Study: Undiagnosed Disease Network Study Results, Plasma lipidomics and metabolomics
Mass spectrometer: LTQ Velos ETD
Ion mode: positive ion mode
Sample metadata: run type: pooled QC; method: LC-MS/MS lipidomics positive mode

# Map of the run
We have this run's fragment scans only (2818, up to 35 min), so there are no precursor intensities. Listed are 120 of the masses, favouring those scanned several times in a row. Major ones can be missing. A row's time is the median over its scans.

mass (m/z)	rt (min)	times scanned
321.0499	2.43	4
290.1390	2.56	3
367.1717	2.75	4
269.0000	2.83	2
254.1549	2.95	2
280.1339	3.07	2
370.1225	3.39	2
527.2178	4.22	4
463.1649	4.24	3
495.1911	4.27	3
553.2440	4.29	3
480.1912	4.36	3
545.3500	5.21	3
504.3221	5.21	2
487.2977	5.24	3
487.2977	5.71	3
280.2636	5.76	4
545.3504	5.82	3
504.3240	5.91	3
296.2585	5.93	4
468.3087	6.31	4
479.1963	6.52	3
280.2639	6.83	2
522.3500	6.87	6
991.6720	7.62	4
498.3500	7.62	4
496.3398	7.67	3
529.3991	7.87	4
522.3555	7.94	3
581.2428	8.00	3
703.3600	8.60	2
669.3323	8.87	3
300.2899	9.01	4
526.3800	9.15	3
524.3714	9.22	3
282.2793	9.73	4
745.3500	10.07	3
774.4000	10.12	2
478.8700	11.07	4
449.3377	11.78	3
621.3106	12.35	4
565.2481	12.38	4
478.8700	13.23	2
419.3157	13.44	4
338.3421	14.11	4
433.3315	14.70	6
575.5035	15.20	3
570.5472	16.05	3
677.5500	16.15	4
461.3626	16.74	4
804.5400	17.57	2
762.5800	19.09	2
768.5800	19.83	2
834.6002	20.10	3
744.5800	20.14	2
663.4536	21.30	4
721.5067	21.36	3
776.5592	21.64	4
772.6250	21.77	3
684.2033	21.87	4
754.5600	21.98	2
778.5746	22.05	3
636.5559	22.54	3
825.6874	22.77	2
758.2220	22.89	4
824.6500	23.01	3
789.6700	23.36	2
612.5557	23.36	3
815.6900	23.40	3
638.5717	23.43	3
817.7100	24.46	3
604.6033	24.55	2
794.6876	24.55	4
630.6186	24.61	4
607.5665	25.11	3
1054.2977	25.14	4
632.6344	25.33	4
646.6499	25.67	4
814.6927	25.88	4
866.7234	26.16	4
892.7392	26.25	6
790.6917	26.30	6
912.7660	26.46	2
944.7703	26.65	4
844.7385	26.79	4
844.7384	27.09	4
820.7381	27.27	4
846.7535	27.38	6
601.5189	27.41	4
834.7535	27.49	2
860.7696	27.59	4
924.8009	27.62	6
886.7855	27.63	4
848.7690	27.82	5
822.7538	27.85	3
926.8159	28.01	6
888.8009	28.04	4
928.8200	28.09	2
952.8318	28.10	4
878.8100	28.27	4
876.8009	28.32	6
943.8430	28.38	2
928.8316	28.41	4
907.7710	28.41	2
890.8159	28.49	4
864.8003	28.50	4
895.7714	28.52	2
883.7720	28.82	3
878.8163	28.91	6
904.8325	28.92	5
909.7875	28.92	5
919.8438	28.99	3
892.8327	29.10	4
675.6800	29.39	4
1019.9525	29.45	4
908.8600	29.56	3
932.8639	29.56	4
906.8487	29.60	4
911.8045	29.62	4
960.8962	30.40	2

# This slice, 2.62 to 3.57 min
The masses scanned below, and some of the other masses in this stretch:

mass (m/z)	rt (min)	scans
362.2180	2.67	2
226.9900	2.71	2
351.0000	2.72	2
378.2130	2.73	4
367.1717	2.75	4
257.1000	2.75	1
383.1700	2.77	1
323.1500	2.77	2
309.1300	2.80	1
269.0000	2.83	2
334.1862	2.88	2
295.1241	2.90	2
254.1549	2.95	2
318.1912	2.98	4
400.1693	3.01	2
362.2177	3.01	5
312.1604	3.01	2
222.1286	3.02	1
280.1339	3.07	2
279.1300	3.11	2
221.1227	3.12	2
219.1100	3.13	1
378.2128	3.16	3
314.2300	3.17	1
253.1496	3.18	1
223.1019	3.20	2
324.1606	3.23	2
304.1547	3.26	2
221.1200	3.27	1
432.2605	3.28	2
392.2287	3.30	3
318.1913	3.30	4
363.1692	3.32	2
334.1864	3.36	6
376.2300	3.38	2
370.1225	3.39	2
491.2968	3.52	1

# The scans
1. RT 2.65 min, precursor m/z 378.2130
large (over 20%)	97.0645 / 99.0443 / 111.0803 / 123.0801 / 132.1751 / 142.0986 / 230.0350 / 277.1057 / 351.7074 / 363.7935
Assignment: Ion formula probably C17H32NO8+. This ion alone may not settle the call. Confidence 0.53.
Peaks: 97.0645: C6H9O+; 99.0443: C5H7O2+; 111.0803: C7H11O+; 123.0801: C8H11O+

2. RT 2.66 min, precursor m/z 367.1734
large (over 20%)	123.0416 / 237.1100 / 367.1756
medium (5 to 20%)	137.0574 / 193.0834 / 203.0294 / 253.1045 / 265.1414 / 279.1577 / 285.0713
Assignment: Not annotated.

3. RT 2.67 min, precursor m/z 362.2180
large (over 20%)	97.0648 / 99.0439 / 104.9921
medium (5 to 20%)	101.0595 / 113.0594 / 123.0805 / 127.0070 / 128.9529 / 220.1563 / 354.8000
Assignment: The ion is C17H32NO7+. This scan alone may not settle the call.

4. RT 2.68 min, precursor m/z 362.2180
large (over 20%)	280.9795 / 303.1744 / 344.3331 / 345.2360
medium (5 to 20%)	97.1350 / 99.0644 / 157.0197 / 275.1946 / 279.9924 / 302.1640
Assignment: Ion formula probably C17H32NO7+. This scan alone may not settle the call.

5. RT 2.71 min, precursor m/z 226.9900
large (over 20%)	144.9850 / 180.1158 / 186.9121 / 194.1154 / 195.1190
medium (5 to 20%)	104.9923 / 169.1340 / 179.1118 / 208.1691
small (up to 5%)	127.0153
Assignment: Likely inorganic or metal-containing ion. This scan alone may not settle the call. Confidence 0.78.

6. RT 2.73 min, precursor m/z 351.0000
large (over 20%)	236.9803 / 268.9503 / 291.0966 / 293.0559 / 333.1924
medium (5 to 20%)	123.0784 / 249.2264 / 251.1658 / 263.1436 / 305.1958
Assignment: Likely salt cluster ion: C8H12O8Na5+. This scan alone may not settle the call. Confidence 0.83.

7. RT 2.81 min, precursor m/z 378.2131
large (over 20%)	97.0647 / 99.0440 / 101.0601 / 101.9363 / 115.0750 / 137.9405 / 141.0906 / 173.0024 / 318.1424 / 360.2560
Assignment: By mass alone: 101.0601 C5H9O2+, 99.0440 C5H7O2+, 97.0647 C6H9O+. Candidate ion formulas, none certain: C17H32NO8+ 0.29.

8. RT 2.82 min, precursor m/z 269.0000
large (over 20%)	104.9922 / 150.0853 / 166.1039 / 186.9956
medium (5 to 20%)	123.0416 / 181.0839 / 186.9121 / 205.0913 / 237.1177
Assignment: Ion formula probably C10H7Cl2N4O+. This scan alone may not settle the call. Some main peaks are unassigned, so the spectrum may be mixed.

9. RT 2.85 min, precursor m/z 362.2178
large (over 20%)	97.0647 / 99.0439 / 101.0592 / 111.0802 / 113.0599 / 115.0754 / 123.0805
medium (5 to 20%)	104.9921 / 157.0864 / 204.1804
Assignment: Likely formula C17H28O7 ([M+NH4]+, ion C17H32NO7+). Confidence 0.77.
Peaks: 97.0647: C6H9O+; 99.0439: C5H7O2+; 101.0592: C5H9O2+; 111.0802: C7H11O+; 113.0599: C6H9O2+; 115.0754: C6H11O2+; 123.0805: C8H11O+; 157.0864: C8H13O3+

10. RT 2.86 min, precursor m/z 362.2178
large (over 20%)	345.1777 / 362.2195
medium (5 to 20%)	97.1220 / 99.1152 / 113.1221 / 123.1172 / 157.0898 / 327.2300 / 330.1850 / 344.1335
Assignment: The ion is C17H32NO7+. This scan alone may not settle the call.

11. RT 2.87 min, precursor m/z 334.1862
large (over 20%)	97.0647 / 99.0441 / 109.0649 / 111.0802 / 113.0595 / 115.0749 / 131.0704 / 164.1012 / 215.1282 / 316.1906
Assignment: Likely formula C15H24O7 ([M+NH4]+, ion C15H28NO7+). This scan alone may not settle the call. Confidence 0.75.
Peaks: 97.0647: C6H9O+; 99.0441: C5H7O2+; 109.0649: C7H9O+; 111.0802: C7H11O+; 113.0595: C6H9O2+; 115.0749: C6H11O2+; 131.0704: C6H11O3+; 215.1282: C11H19O4+

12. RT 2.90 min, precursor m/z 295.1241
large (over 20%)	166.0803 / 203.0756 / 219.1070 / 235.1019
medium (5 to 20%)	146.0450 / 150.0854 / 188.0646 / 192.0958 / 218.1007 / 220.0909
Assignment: By mass alone: 146.0450 C5H8NO4+.

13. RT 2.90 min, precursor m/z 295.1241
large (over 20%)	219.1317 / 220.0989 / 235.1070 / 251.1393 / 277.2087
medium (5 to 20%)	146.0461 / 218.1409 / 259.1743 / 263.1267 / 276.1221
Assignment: Unassigned.

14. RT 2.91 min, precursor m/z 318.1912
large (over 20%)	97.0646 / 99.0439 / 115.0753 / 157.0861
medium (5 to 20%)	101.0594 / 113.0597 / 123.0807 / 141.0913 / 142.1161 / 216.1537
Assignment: Likely formula C15H24O6 ([M+NH4]+, ion C15H28NO6+). Confidence 0.87.
Candidates for C15H24O6 [M+NH4]+, with the chance of each: CC=COC1C(C2COC(C)(C)O2)OC2OC(C)(C)OC21 (0.11); none of these (0.89)
Peaks: 97.0646: C6H9O+; 99.0439: C5H7O2+; 101.0594: C5H9O2+; 113.0597: C6H9O2+; 115.0753: C6H11O2+; 123.0807: C8H11O+; 141.0913: C8H13O2+; 157.0861: C8H13O3+

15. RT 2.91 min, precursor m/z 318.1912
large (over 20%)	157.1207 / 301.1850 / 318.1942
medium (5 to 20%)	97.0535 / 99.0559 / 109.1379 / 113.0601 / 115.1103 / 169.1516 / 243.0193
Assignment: The ion is C15H28NO6+. This scan alone may not settle the call. Some main peaks are unassigned, so the spectrum may be mixed.

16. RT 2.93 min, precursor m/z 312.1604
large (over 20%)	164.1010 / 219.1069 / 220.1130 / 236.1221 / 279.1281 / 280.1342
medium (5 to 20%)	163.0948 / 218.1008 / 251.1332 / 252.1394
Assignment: Mass differences fit CH4O to 280.1342, C2H4O2 to 252.1394.

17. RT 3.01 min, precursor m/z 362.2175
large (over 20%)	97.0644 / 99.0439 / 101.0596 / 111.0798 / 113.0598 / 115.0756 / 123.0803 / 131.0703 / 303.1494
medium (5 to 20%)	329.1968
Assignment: Likely formula C17H28O7 ([M+NH4]+, ion C17H32NO7+). Confidence 0.75.
Peaks: 97.0644: C6H9O+; 99.0439: C5H7O2+; 101.0596: C5H9O2+; 111.0798: C7H11O+; 113.0598: C6H9O2+; 115.0756: C6H11O2+; 123.0803: C8H11O+; 131.0703: C6H11O3+

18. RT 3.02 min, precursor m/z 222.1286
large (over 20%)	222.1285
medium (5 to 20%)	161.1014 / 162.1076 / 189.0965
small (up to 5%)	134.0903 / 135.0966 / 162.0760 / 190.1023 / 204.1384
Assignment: Mass differences fit CH4O to 190.1023, C2H4O2 to 162.1076.

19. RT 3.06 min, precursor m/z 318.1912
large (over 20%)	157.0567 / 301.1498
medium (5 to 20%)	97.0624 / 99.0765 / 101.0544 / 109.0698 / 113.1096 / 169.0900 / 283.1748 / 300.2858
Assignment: The ion is C15H28NO6+. This scan alone may not settle the call.

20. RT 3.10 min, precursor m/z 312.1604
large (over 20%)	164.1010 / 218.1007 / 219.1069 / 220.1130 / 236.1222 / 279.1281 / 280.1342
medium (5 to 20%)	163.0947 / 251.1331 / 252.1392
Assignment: Mass differences fit CH4O to 280.1342, C2H4O2 to 252.1392.

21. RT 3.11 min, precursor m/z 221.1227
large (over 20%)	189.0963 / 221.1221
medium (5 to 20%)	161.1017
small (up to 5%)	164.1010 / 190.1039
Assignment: Mass differences fit CH4O to 189.0963, C2H4O2 to 161.1017.

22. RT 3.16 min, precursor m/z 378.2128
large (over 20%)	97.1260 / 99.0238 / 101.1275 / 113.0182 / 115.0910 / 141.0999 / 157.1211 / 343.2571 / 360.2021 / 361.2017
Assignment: Ion formula probably C17H32NO8+. This scan alone may not settle the call.

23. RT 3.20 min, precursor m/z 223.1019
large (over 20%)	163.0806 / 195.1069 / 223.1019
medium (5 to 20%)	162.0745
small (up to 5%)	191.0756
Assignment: Mass differences fit CO to 195.1069, C2H4O2 to 163.0806.

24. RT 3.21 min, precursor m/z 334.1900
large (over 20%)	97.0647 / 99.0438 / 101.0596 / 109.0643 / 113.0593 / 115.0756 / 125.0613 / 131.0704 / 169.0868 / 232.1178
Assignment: By mass alone: 131.0704 C6H11O3+, 115.0756 C6H11O2+, 101.0596 C5H9O2+, 99.0438 C5H7O2+, 97.0647 C6H9O+.

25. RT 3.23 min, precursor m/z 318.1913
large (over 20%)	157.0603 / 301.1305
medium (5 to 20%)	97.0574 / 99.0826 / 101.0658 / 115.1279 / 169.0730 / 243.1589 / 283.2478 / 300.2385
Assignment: The ion is C15H28NO6+. This scan alone may not settle the call. Some main peaks are unassigned, so the spectrum may be mixed.

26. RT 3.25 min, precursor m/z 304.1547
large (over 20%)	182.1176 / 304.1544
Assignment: Likely Cocaine, COC(=O)C1C(OC(=O)c2ccccc2)CC2CCC1N2C (C17H21NO4, [M+H]+). Confidence 0.89.
Candidates for C17H21NO4 [M+H]+, with the chance of each: Cocaine, COC(=O)C1C(OC(=O)c2ccccc2)CC2CCC1N2C (0.89); none of these (0.11)
Peaks: 182.1176: C10H16NO2+; 304.1544: C17H22NO4+ (precursor)

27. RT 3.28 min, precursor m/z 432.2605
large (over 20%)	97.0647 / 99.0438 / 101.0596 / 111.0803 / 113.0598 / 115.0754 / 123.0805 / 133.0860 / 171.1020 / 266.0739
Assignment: By mass alone: 171.1020 C9H15O3+, 133.0860 C6H13O3+, 123.0805 C8H11O+, 115.0754 C6H11O2+, 113.0598 C6H9O2+, 111.0803 C7H11O+, 101.0596 C5H9O2+, 99.0438 C5H7O2+, 97.0647 C6H9O+. Often a marker: 133.0860 (polyethylene glycol unit); isomers are possible.

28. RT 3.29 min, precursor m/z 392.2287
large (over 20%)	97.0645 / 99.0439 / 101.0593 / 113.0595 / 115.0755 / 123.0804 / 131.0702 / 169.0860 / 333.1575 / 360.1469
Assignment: Ion formula probably C18H34NO8+. Confidence 0.64.
Peaks: 97.0645: C6H9O+; 99.0439: C5H7O2+; 101.0593: C5H9O2+; 113.0595: C6H9O2+; 115.0755: C6H11O2+; 123.0804: C8H11O+; 131.0702: C6H11O3+; 169.0860: C9H13O3+

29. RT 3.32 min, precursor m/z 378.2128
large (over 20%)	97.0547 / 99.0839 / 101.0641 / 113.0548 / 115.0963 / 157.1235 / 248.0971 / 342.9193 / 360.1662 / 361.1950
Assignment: Ion formula probably C17H32NO8+. This scan alone may not settle the call.

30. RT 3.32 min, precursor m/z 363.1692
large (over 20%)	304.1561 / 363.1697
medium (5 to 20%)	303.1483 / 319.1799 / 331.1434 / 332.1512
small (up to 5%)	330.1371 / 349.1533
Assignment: Mass differences fit CH4O to 331.1434, CO2 to 319.1799, C2H4O2 to 303.1483. Candidate ion formulas, none certain: C22H23N2O3+ 0.14.

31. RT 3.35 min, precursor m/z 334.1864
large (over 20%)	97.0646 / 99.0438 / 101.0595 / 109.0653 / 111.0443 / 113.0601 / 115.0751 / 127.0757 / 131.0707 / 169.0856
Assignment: Likely formula C15H24O7 ([M+NH4]+, ion C15H28NO7+). Confidence 0.76.
Peaks: 97.0646: C6H9O+; 99.0438: C5H7O2+; 101.0595: C5H9O2+; 109.0653: C7H9O+; 111.0443: C6H7O2+; 113.0601: C6H9O2+; 115.0751: C6H11O2+; 127.0757: C7H11O2+; 131.0707: C6H11O3+; 169.0856: C9H13O3+

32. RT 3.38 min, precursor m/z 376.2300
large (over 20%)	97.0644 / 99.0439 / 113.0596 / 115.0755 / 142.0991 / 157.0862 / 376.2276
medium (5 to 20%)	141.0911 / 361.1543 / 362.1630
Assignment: Candidate ion formulas, none certain: C16H35NNaO7+ 0.81. Top candidate: [M+Na]+ of C16H35NO7. If C16H35NNaO7+: fragments: 157.0862 C8H13O3+, 141.0911 C8H13O2+, 115.0755 C6H11O2+, 113.0596 C6H9O2+, 99.0439 C5H7O2+, 97.0644 C6H9O+.

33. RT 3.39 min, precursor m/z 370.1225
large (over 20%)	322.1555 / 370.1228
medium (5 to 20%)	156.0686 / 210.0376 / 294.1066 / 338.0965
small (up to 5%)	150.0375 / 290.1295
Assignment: Candidate ion formulas, none certain: C16H21FN3O4S+ 0.70; C19H20N3O3S+ 0.30. Top candidate: [M+H]+ of C16H20FN3O4S. If C16H21FN3O4S+: peaks explained: 338.0965 C15H17FN3O3S+, 322.1555 C16H21FN3O3+, 294.1066 C14H17FN3OS+, 290.1295 C15H17FN3O2+.

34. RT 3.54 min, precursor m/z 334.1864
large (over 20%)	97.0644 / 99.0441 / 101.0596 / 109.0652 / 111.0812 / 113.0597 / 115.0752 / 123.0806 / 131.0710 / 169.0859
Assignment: Likely formula C15H24O7 ([M+NH4]+, ion C15H28NO7+). This scan alone may not settle the call. Confidence 0.75.
Peaks: 97.0644: C6H9O+; 99.0441: C5H7O2+; 101.0596: C5H9O2+; 109.0652: C7H9O+; 111.0812: C7H11O+; 113.0597: C6H9O2+; 115.0752: C6H11O2+; 123.0806: C8H11O+; 131.0710: C6H11O3+; 169.0859: C9H13O3+

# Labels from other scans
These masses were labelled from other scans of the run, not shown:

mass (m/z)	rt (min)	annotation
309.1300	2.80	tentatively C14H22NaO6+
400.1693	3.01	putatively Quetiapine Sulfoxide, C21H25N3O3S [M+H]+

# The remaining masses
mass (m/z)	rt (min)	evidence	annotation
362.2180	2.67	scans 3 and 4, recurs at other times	probably C17H32NO7+ (perhaps background, or a peak's tail)
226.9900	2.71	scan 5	probably an inorganic or metal-containing ion
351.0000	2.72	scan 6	probably a salt cluster ion
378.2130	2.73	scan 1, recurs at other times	tentatively C17H32NO8+ (perhaps background, or a peak's tail)
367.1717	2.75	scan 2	unknown
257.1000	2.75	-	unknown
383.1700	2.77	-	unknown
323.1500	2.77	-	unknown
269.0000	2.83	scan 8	tentatively C10H7Cl2N4O+ (the spectrum may be mixed)
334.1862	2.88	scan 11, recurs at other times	probably C15H24O7 [M+NH4]+ (perhaps background, or a peak's tail)
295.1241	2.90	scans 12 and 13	unknown
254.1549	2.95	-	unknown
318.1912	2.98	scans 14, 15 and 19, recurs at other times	probably C15H24O6 [M+NH4]+ (perhaps background, or a peak's tail)
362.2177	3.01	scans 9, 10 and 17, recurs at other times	probably C17H28O7 [M+NH4]+ (perhaps background, or a peak's tail)
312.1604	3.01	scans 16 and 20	unknown
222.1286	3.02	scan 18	unknown
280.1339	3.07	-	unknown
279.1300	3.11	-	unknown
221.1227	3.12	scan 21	unknown
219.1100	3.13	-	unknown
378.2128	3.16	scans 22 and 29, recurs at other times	tentatively C17H32NO8+ (perhaps background, or a peak's tail)
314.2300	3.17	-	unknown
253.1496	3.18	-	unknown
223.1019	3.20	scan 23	unknown
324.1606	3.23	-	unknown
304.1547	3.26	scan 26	likely Cocaine, C17H21NO4 [M+H]+
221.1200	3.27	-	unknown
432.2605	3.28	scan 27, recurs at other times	unknown (perhaps background, or a peak's tail)
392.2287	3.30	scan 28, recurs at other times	tentatively C18H34NO8+ (perhaps background, or a peak's tail)
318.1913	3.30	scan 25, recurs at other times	probably C15H28NO6+ (the spectrum may be mixed) (perhaps background, or a peak's tail)
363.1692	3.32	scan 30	unknown
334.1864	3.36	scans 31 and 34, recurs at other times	probably C15H24O7 [M+NH4]+ (perhaps background, or a peak's tail)
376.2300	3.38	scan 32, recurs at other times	unknown (perhaps background, or a peak's tail)
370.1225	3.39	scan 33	unknown
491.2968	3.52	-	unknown